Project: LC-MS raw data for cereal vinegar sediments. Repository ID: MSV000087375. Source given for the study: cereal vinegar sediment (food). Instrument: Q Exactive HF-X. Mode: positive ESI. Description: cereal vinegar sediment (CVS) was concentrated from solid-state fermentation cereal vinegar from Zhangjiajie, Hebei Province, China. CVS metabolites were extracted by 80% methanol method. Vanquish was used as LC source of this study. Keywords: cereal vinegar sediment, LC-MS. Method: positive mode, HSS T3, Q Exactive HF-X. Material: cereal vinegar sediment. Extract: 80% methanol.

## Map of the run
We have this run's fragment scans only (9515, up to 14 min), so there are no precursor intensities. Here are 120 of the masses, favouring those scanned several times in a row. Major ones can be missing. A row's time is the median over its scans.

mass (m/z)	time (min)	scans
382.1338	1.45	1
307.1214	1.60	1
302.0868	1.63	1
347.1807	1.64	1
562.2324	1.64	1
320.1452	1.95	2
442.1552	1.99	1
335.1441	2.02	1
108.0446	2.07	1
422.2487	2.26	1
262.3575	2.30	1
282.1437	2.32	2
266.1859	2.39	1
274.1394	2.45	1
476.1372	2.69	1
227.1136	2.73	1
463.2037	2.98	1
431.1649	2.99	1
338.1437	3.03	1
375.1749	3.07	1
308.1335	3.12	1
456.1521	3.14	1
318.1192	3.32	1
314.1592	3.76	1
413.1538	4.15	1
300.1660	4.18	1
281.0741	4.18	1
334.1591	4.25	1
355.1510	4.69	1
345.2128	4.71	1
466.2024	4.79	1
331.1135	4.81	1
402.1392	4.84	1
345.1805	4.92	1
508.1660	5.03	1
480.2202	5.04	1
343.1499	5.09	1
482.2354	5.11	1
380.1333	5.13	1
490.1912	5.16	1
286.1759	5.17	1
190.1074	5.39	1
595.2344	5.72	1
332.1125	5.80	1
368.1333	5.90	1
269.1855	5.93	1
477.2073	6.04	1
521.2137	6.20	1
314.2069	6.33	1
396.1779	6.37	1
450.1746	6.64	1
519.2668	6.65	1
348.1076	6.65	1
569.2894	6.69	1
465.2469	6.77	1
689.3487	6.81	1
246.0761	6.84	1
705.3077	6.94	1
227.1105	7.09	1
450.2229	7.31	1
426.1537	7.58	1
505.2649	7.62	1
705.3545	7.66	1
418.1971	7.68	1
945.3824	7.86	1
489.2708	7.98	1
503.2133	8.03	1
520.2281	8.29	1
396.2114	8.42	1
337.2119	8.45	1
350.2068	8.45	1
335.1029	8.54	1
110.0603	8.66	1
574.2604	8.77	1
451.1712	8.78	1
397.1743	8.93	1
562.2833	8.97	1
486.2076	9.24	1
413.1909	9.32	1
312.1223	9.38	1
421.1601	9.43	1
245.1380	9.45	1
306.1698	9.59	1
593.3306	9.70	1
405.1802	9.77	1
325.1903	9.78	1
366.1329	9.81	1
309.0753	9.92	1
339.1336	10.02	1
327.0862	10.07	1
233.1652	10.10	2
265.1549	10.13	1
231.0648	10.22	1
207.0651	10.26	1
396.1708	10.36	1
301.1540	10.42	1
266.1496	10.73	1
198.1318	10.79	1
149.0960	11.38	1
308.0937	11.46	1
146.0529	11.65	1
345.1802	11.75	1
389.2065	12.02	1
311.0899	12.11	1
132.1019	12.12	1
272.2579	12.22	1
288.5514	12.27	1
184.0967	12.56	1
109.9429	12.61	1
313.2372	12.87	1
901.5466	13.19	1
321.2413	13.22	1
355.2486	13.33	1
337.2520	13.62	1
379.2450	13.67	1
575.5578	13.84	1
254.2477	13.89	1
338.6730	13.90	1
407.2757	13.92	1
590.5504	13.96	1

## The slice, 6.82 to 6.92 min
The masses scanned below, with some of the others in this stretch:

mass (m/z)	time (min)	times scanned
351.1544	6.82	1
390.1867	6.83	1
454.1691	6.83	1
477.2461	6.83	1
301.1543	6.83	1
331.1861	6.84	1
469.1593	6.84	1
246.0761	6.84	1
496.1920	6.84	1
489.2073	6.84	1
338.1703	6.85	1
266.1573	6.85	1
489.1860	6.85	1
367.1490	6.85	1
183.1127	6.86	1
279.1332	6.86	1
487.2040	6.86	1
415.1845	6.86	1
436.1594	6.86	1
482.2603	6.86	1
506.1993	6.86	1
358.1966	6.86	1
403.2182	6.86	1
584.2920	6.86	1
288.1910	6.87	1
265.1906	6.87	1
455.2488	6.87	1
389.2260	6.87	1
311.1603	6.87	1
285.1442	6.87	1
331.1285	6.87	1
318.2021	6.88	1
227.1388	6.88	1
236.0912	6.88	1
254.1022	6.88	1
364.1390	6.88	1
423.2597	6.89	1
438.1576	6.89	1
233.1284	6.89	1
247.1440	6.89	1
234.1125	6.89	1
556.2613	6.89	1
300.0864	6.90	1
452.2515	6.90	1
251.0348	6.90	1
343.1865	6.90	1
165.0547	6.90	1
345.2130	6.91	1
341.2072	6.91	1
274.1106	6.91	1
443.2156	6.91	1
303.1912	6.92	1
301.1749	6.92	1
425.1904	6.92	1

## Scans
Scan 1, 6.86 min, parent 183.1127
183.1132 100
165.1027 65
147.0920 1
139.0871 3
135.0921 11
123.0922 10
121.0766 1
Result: The ion is C9H15N2O2+. May be an in-source fragment. (p = 0.99).
Fragment ions: 183.1132 precursor; 165.1027 C9H13N2O+ (H2O lost); 139.0871 C7H11N2O+ (C2H4O lost); 135.0921 C8H11N2+ (CH4O2 lost); 123.0922 C7H11N2+ (C2H4O2 lost)

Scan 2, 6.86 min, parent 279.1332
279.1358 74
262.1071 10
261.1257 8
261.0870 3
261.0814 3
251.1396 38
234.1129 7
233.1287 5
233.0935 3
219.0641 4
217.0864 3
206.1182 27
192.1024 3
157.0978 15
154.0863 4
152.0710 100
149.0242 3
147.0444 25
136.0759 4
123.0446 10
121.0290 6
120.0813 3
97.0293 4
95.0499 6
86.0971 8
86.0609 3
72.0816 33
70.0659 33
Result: The ion is C14H19N2O4+. (p = 1.00). Likely class: Carboxylic acids and derivatives. May be an in-source fragment.
Fragment ions: 279.1358 precursor; 251.1396 C13H19N2O3+ (CO lost); 234.1129 C13H16NO3+ (CH3NO lost); 233.1287 C13H17N2O2+ (CH2O2 lost); 206.1182 C12H16NO2+ (C2H3NO2 lost); 157.0978 C7H13N2O2+; 154.0863 C8H12NO2+; 152.0710 C8H10NO2+; 147.0444 C9H7O2+; 136.0759 C8H10NO+; 123.0446 C7H7O2+; 121.0290 C7H5O2+; 95.0499 C6H7O+; 86.0971 C5H12N+; 72.0816 C4H10N+; 70.0659 C4H8N+

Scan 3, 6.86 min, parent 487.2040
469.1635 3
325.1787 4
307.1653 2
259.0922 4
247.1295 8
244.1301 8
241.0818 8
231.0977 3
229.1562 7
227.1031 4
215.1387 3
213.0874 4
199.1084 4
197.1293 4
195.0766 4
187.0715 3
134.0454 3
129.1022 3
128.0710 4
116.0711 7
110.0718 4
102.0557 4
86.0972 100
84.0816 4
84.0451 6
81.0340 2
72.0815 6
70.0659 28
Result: Low-mass fragments fit 116.0711 C5H10NO2+, 86.0972 C5H12N+, 84.0451 C4H6NO+, 72.0815 C4H10N+, 70.0659 C4H8N+. Commonly read as 86.0972 (leucine or isoleucine immonium), 70.0659 (proline immonium), though other structures fit. Formula: undetermined. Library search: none.

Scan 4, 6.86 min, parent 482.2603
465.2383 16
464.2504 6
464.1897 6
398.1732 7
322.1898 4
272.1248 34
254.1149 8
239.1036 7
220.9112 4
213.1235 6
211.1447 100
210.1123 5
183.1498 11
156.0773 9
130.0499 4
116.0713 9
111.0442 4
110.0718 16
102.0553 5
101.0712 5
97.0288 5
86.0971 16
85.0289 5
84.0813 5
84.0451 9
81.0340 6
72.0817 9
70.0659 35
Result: Low-mass fragments fit 156.0773 C6H10N3O2+, 116.0713 C5H10NO2+, 110.0718 C5H8N3+, 102.0553 C4H8NO2+, 86.0971 C5H12N+, 84.0813 C5H10N+, 84.0451 C4H6NO+, 81.0340 C5H5O+, 70.0659 C4H8N+. Commonly read as 110.0718 (histidine immonium), 86.0971 (leucine or isoleucine immonium), 70.0659 (proline immonium), though other structures fit. Candidate ion formulas, none certain: C22H36N5O7+ 0.35. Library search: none.

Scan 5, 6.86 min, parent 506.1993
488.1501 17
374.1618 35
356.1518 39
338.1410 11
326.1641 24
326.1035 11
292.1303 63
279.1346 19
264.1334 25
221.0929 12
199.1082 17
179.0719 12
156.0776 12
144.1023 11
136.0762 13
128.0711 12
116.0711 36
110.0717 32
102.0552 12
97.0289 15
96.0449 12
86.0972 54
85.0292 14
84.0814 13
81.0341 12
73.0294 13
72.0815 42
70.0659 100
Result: Low-mass fragments fit 156.0776 C6H10N3O2+, 144.1023 C7H14NO2+, 136.0762 C8H10NO+, 128.0711 C6H10NO2+, 116.0711 C5H10NO2+, 110.0717 C5H8N3+, 102.0552 C4H8NO2+, 97.0289 C5H5O2+, 96.0449 C5H6NO+, 86.0972 C5H12N+, 85.0292 C4H5O2+, 84.0814 C5H10N+, 81.0341 C5H5O+, 72.0815 C4H10N+, 70.0659 C4H8N+. Commonly read as 110.0717 (histidine immonium), 86.0972 (leucine or isoleucine immonium), 70.0659 (proline immonium), though other structures fit. Formula: undetermined. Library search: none.

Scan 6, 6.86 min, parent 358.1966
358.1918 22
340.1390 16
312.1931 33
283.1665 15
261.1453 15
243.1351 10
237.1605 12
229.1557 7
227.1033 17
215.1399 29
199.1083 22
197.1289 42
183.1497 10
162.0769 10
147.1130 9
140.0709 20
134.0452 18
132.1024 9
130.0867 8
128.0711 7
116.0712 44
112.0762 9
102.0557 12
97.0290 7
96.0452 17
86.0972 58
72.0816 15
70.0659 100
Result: Ion C16H28N3O6+, likely [M+H]+ of C16H27N3O6; structure open. (p = 0.92). Likely class: Carboxylic acids and derivatives.
Fragment ions: 312.1931 C15H26N3O4+ (CH2O2 lost); 283.1665 C14H23N2O4+ (C2H5NO2 lost); 261.1453 C11H21N2O5+ (C5H7NO lost); 243.1351 C11H19N2O4+; 237.1605 C13H21N2O2+; 229.1557 C11H21N2O3+; 227.1033 C10H15N2O4+; 215.1399 C10H19N2O3+; 199.1083 C9H15N2O3+; 197.1289 C10H17N2O2+; 183.1497 C10H19N2O+; 162.0769 C6H12NO4+; 147.1130 C6H15N2O2+; 140.0709 C7H10NO2+; 134.0452 C4H8NO4+; 132.1024 C6H14NO2+; 130.0867 C6H12NO2+; 128.0711 C6H10NO2+; 116.0712 C5H10NO2+; 112.0762 C6H10NO+; 102.0557 C4H8NO2+; 97.0290 C5H5O2+; 96.0452 C5H6NO+; 86.0972 C5H12N+; 72.0816 C4H10N+; 70.0659 C4H8N+
Possible structures for C16H27N3O6 [M+H]+ (probability): Glu-Leu-Pro, CC(C)CC(NC(=O)C(N)CCC(=O)O)C(=O)N1CCCC1C(=O)O (9%); Ile-Glu-Pro, CCC(C)C(N)C(=O)NC(CCC(=O)O)C(=O)N1CCCC1C(=O)O (5%); Leu-Glu-Pro, CC(C)CC(N)C(=O)NC(CCC(=O)O)C(=O)N1CCCC1C(=O)O (4%); Glu-Ile-Pro, CCC(C)C(NC(=O)C(N)CCC(=O)O)C(=O)N1CCCC1C(=O)O (3%); none of these (79%)

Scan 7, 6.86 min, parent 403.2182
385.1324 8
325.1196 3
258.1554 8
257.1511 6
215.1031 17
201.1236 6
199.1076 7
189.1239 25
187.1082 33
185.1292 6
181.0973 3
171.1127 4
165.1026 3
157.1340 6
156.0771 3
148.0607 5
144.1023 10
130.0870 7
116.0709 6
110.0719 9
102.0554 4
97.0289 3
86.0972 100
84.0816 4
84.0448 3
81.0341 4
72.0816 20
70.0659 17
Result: Ion C17H31N4O7+, likely [M+H]+ of C17H30N4O7; structure open. (p = 0.95). Likely class: Polypeptides.
Fragment ions: 257.1511 C12H21N2O4+; 215.1031 C9H15N2O4+; 201.1236 C9H17N2O3+; 189.1239 C8H17N2O3+; 187.1082 C8H15N2O3+; 185.1292 C9H17N2O2+; 171.1127 C8H15N2O2+; 157.1340 C8H17N2O+; 148.0607 C5H10NO4+; 144.1023 C7H14NO2+; 130.0870 C6H12NO2+; 116.0709 C5H10NO2+; 110.0719 C5H8N3+; 86.0972 C5H12N+; 84.0816 C5H10N+; 81.0341 C5H5O+; 72.0816 C4H10N+; 70.0659 C4H8N+

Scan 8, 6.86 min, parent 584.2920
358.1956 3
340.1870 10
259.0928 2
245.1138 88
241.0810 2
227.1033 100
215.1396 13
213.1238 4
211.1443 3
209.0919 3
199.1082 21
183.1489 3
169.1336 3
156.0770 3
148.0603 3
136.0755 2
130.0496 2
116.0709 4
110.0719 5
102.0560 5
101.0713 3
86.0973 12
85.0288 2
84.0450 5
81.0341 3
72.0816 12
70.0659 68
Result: Ion C26H42N5O10+, likely [M+H]+ of C26H41N5O10; structure open. (p = 0.96). Likely class: Polypeptides.
Fragment ions: 340.1870 C16H26N3O5+; 245.1138 C10H17N2O5+; 227.1033 C10H15N2O4+; 215.1396 C10H19N2O3+; 199.1082 C9H15N2O3+; 116.0709 C5H10NO2+; 110.0719 C5H8N3+; 102.0560 C4H8NO2+; 86.0973 C5H12N+; 84.0450 C4H6NO+; 72.0816 C4H10N+; 70.0659 C4H8N+

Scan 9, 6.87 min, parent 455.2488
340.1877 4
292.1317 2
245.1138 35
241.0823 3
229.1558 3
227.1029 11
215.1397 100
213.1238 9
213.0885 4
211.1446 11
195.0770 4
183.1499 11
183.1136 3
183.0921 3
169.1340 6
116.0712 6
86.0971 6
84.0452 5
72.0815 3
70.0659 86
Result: Tentative composition C21H35N4O7+. (p = 0.70).
Fragment ions: 340.1877 C16H26N3O5+; 245.1138 C10H17N2O5+; 227.1029 C10H15N2O4+; 215.1397 C10H19N2O3+; 213.1238 C10H17N2O3+; 211.1446 C11H19N2O2+; 183.1499 C10H19N2O+; 169.1340 C9H17N2O+; 116.0712 C5H10NO2+; 86.0971 C5H12N+; 84.0452 C4H6NO+; 70.0659 C4H8N+

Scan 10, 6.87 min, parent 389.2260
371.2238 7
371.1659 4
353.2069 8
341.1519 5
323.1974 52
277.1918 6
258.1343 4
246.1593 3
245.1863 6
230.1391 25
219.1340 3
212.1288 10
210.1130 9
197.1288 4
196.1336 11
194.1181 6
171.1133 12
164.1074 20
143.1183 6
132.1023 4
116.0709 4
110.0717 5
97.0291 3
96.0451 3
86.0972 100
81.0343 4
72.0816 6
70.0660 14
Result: The ion is C18H33N2O7+. (p = 0.94). Likely class: Carboxylic acids and derivatives.
Fragment ions: 323.1974 C17H27N2O4+; 277.1918 C16H25N2O2+; 245.1863 C12H25N2O3+; 230.1391 C11H20NO4+; 212.1288 C11H18NO3+; 210.1130 C11H16NO3+; 197.1288 C10H17N2O2+; 196.1336 C11H18NO2+; 194.1181 C11H16NO2+; 171.1133 C8H15N2O2+; 164.1074 C10H14NO+; 143.1183 C7H15N2O+; 132.1023 C6H14NO2+; 86.0972 C5H12N+; 72.0816 C4H10N+; 70.0660 C4H8N+

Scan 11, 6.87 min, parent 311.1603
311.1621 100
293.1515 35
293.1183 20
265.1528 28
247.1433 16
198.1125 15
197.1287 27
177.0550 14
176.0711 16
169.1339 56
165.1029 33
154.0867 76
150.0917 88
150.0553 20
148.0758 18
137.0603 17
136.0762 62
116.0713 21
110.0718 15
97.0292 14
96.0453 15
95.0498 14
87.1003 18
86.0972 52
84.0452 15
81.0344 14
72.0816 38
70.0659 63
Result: Ion C15H23N2O5+, likely [M+H]+ of C15H22N2O5; structure open. (p = 0.86).
Fragment ions: 311.1621 precursor; 293.1515 C15H21N2O4+ (H2O lost); 198.1125 C10H16NO3+; 197.1287 C10H17N2O2+; 177.0550 C10H9O3+; 176.0711 C10H10NO2+; 169.1339 C9H17N2O+; 165.1029 C9H13N2O+; 154.0867 C8H12NO2+; 150.0917 C9H12NO+; 150.0553 C8H8NO2+; 148.0758 C9H10NO+; 137.0603 C8H9O2+; 136.0762 C8H10NO+; 116.0713 C5H10NO2+; 97.0292 C5H5O2+; 96.0453 C5H6NO+; 95.0498 C6H7O+; 86.0972 C5H12N+; 84.0452 C4H6NO+; 81.0344 C5H5O+; 72.0816 C4H10N+; 70.0659 C4H8N+

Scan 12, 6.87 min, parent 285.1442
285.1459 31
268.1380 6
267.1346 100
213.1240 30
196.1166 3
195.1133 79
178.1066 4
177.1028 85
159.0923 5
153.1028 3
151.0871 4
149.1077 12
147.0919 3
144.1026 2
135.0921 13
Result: The ion is C13H21N2O5+. (p = 1.00).
Fragment ions: 285.1459 precursor; 267.1346 C13H19N2O4+ (H2O lost); 213.1240 C10H17N2O3+ (C3H4O2 lost); 195.1133 C10H15N2O2+ (C3H6O3 lost); 177.1028 C10H13N2O+; 159.0923 C10H11N2+; 151.0871 C8H11N2O+; 149.1077 C9H13N2+; 135.0921 C8H11N2+

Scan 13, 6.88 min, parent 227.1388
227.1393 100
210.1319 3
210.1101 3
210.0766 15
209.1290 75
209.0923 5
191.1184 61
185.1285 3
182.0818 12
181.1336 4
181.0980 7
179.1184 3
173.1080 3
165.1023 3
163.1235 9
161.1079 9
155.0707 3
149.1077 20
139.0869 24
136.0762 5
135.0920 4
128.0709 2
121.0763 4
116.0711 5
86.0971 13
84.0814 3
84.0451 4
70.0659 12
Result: Ion C11H19N2O3+, likely [M+H]+ of C11H18N2O3; structure open. (p = 0.97).
Fragment ions: 227.1393 precursor; 209.1290 C11H17N2O2+ (H2O lost); 191.1184 C11H15N2O+ (2 H2O lost); 182.0818 C9H12NO3+ (C2H7N lost); 181.1336 C10H17N2O+ (CH2O2 lost); 181.0980 C9H13N2O2+ (C2H6O lost); 179.1184 C10H15N2O+ (CH4O2 lost); 163.1235 C10H15N2+ (CH2O2 + H2O lost); 161.1079 C10H13N2+; 149.1077 C9H13N2+ (C2H6O3 lost); 139.0869 C7H11N2O+ (C4H8O2 lost); 136.0762 C8H10NO+ (C3H9NO2 lost); 135.0920 C8H11N2+ (C3H8O3 lost); 121.0763 C7H9N2+; 116.0711 C5H10NO2+; 86.0971 C5H12N+; 84.0451 C4H6NO+; 70.0659 C4H8N+

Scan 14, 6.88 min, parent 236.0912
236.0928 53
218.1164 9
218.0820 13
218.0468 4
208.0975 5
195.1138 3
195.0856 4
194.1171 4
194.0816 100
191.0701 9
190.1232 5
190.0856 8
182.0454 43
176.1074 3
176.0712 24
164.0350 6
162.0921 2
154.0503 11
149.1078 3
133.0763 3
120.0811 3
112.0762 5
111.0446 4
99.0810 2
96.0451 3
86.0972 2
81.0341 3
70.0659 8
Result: The ion is C12H14NO4+. May be an in-source fragment. (p = 1.00).
Fragment ions: 236.0928 precursor; 218.0820 C12H12NO3+ (H2O lost); 208.0975 C11H14NO3+ (CO lost); 194.0816 C10H12NO3+ (C2H2O lost); 182.0454 C8H8NO4+ (C4H6 lost); 176.0712 C10H10NO2+ (C2H4O2 lost); 164.0350 C8H6NO3+ (C4H8O lost); 154.0503 C7H8NO3+ (C5H6O lost); 112.0762 C6H10NO+; 111.0446 C6H7O2+; 70.0659 C4H8N+

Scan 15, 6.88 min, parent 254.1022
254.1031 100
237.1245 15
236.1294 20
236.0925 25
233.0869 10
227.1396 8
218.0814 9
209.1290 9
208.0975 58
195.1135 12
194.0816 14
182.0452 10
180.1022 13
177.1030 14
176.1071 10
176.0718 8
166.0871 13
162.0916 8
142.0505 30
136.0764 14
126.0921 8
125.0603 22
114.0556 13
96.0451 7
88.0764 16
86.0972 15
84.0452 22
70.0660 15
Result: Ion C12H16NO5+, likely [M+H]+ of C12H15NO5; structure open. (p = 0.86).
Fragment ions: 254.1031 precursor; 236.0925 C12H14NO4+ (H2O lost); 218.0814 C12H12NO3+ (2 H2O lost); 208.0975 C11H14NO3+ (CH2O2 lost); 194.0816 C10H12NO3+ (C2H4O2 lost); 182.0452 C8H8NO4+ (C4H8O lost); 180.1022 C10H14NO2+ (C2H2O3 lost); 176.1071 C11H14NO+ (CH2O4 lost); 176.0718 C10H10NO2+ (C2H6O3 lost); 166.0871 C9H12NO2+ (C3H4O3 lost); 162.0916 C10H12NO+ (C2H4O4 lost); 142.0505 C6H8NO3+; 136.0764 C8H10NO+; 126.0921 C7H12NO+; 125.0603 C7H9O2+; 114.0556 C5H8NO2+; 96.0451 C5H6NO+; 88.0764 C4H10NO+; 86.0972 C5H12N+; 84.0452 C4H6NO+; 70.0660 C4H8N+

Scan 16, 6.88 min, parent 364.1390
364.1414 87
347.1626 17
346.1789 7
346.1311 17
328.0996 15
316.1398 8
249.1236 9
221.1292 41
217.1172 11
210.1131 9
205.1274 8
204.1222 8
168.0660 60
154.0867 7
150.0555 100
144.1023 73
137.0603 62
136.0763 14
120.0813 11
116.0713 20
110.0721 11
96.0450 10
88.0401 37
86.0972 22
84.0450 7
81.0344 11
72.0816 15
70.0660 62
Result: Tentative composition C18H22NO7+. (p = 0.72).
Fragment ions: 364.1414 precursor; 346.1311 C18H20NO6+ (H2O lost); 210.1131 C11H16NO3+; 168.0660 C8H10NO3+; 154.0867 C8H12NO2+; 150.0555 C8H8NO2+; 144.1023 C7H14NO2+; 137.0603 C8H9O2+; 136.0763 C8H10NO+; 120.0813 C8H10N+; 116.0713 C5H10NO2+; 96.0450 C5H6NO+; 88.0401 C3H6NO2+; 86.0972 C5H12N+; 84.0450 C4H6NO+; 81.0344 C5H5O+; 72.0816 C4H10N+; 70.0660 C4H8N+

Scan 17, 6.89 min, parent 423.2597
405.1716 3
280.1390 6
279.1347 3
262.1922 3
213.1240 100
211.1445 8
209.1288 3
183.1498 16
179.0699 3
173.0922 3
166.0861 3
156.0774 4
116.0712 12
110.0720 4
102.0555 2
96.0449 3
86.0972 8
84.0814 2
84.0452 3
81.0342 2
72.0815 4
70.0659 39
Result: Ion C21H35N4O5+, likely [M+H]+ of C21H34N4O5; structure open. (p = 0.99).
Fragment ions: 213.1240 C10H17N2O3+; 211.1445 C11H19N2O2+; 183.1498 C10H19N2O+; 116.0712 C5H10NO2+; 110.0720 C5H8N3+; 86.0972 C5H12N+; 70.0659 C4H8N+

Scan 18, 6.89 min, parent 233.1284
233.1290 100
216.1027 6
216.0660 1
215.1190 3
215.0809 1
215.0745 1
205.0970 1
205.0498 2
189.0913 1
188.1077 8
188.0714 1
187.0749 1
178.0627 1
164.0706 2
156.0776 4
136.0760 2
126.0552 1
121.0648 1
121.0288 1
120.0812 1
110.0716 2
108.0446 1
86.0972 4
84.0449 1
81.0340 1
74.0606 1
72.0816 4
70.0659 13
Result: The ion is C13H17N2O2+. (p = 0.99).
Fragment ions: 233.1290 precursor; 216.1027 C13H14NO2+ (NH3 lost); 215.1190 C13H15N2O+ (H2O lost); 189.0913 C12H13O2+ (CH4N2 lost); 188.1077 C12H14NO+ (CH3NO lost); 188.0714 C11H10NO2+ (C2H7N lost); 164.0706 C9H10NO2+ (C4H7N lost); 136.0760 C8H10NO+ (C5H7NO lost); 126.0552 C6H8NO2+; 121.0648 C8H9O+; 121.0288 C7H5O2+; 120.0812 C8H10N+; 108.0446 C6H6NO+; 86.0972 C5H12N+; 84.0449 C4H6NO+; 81.0340 C5H5O+; 74.0606 C3H8NO+; 72.0816 C4H10N+; 70.0659 C4H8N+

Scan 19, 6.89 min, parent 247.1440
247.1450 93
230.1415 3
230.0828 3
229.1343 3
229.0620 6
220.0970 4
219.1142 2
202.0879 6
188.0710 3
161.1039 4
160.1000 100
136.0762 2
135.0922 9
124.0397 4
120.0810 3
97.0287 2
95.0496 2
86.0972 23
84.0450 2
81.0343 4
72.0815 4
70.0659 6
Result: Tentative composition C14H19N2O2+. (p = 0.89).
Fragment ions: 247.1450 precursor; 202.0879 C12H12NO2+ (C2H7N lost); 160.1000 C10H12N2+•; 135.0922 C8H11N2+; 86.0972 C5H12N+; 70.0659 C4H8N+

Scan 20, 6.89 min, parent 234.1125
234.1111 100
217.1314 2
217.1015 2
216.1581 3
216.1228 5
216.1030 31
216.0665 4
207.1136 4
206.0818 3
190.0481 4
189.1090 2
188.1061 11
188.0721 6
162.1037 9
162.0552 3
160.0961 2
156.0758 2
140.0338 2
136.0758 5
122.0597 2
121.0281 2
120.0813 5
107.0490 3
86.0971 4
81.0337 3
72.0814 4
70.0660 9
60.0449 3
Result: Losses from the precursor: H2O to 216.1030, C2H4 to 206.0818, C2H6O to 188.0721. Low-mass fragments fit 162.1037 C9H12N3+, 120.0813 C8H10N+, 86.0971 C5H12N+, 81.0337 C5H5O+, 72.0814 C4H10N+, 70.0660 C4H8N+, 60.0449 C2H6NO+. Commonly read as 120.0813 (phenylalanine immonium), 70.0660 (proline immonium), though other structures fit. Formula: undetermined. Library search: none.

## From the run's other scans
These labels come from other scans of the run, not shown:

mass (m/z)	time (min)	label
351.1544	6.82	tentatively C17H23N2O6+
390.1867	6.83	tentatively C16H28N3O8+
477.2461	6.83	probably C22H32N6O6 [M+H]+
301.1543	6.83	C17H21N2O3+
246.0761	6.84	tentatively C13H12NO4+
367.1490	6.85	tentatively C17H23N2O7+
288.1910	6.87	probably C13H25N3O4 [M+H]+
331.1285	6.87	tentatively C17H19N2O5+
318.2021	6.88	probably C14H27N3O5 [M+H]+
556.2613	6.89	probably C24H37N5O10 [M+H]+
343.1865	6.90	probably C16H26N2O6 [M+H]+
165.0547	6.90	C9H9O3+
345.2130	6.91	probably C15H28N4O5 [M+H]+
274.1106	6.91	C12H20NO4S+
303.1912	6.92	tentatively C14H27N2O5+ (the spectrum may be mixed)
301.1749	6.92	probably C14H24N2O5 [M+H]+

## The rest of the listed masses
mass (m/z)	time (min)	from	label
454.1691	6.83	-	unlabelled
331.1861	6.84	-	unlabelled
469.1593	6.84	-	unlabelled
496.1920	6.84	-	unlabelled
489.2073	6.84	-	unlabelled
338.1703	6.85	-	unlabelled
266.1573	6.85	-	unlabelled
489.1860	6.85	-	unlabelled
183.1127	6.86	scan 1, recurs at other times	C9H15N2O2+ (perhaps background, or a peak's tail)
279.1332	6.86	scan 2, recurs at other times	C14H19N2O4+ (perhaps background, or a peak's tail)
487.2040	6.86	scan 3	unlabelled
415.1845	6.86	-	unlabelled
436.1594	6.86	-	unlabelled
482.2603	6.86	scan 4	unlabelled
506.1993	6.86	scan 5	unlabelled
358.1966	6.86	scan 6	probably C16H27N3O6 [M+H]+
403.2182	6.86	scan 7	probably C17H30N4O7 [M+H]+
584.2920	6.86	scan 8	probably C26H41N5O10 [M+H]+
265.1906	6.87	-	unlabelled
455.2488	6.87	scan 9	tentatively C21H35N4O7+
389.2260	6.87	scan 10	C18H33N2O7+
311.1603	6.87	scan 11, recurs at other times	probably C15H22N2O5 [M+H]+ (perhaps background, or a peak's tail)
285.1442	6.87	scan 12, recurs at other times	C13H21N2O5+ (perhaps background, or a peak's tail)
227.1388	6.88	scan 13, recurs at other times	probably C11H18N2O3 [M+H]+ (perhaps background, or a peak's tail)
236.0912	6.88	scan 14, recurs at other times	C12H14NO4+ (perhaps background, or a peak's tail)
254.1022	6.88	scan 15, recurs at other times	probably C12H15NO5 [M+H]+ (perhaps background, or a peak's tail)
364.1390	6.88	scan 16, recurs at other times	tentatively C18H22NO7+ (perhaps background, or a peak's tail)
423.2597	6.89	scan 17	probably C21H34N4O5 [M+H]+
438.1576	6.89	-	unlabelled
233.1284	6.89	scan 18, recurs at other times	C13H17N2O2+ (perhaps background, or a peak's tail)
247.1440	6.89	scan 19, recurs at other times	tentatively C14H19N2O2+ (perhaps background, or a peak's tail)
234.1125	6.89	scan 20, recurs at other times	unlabelled (perhaps background, or a peak's tail)
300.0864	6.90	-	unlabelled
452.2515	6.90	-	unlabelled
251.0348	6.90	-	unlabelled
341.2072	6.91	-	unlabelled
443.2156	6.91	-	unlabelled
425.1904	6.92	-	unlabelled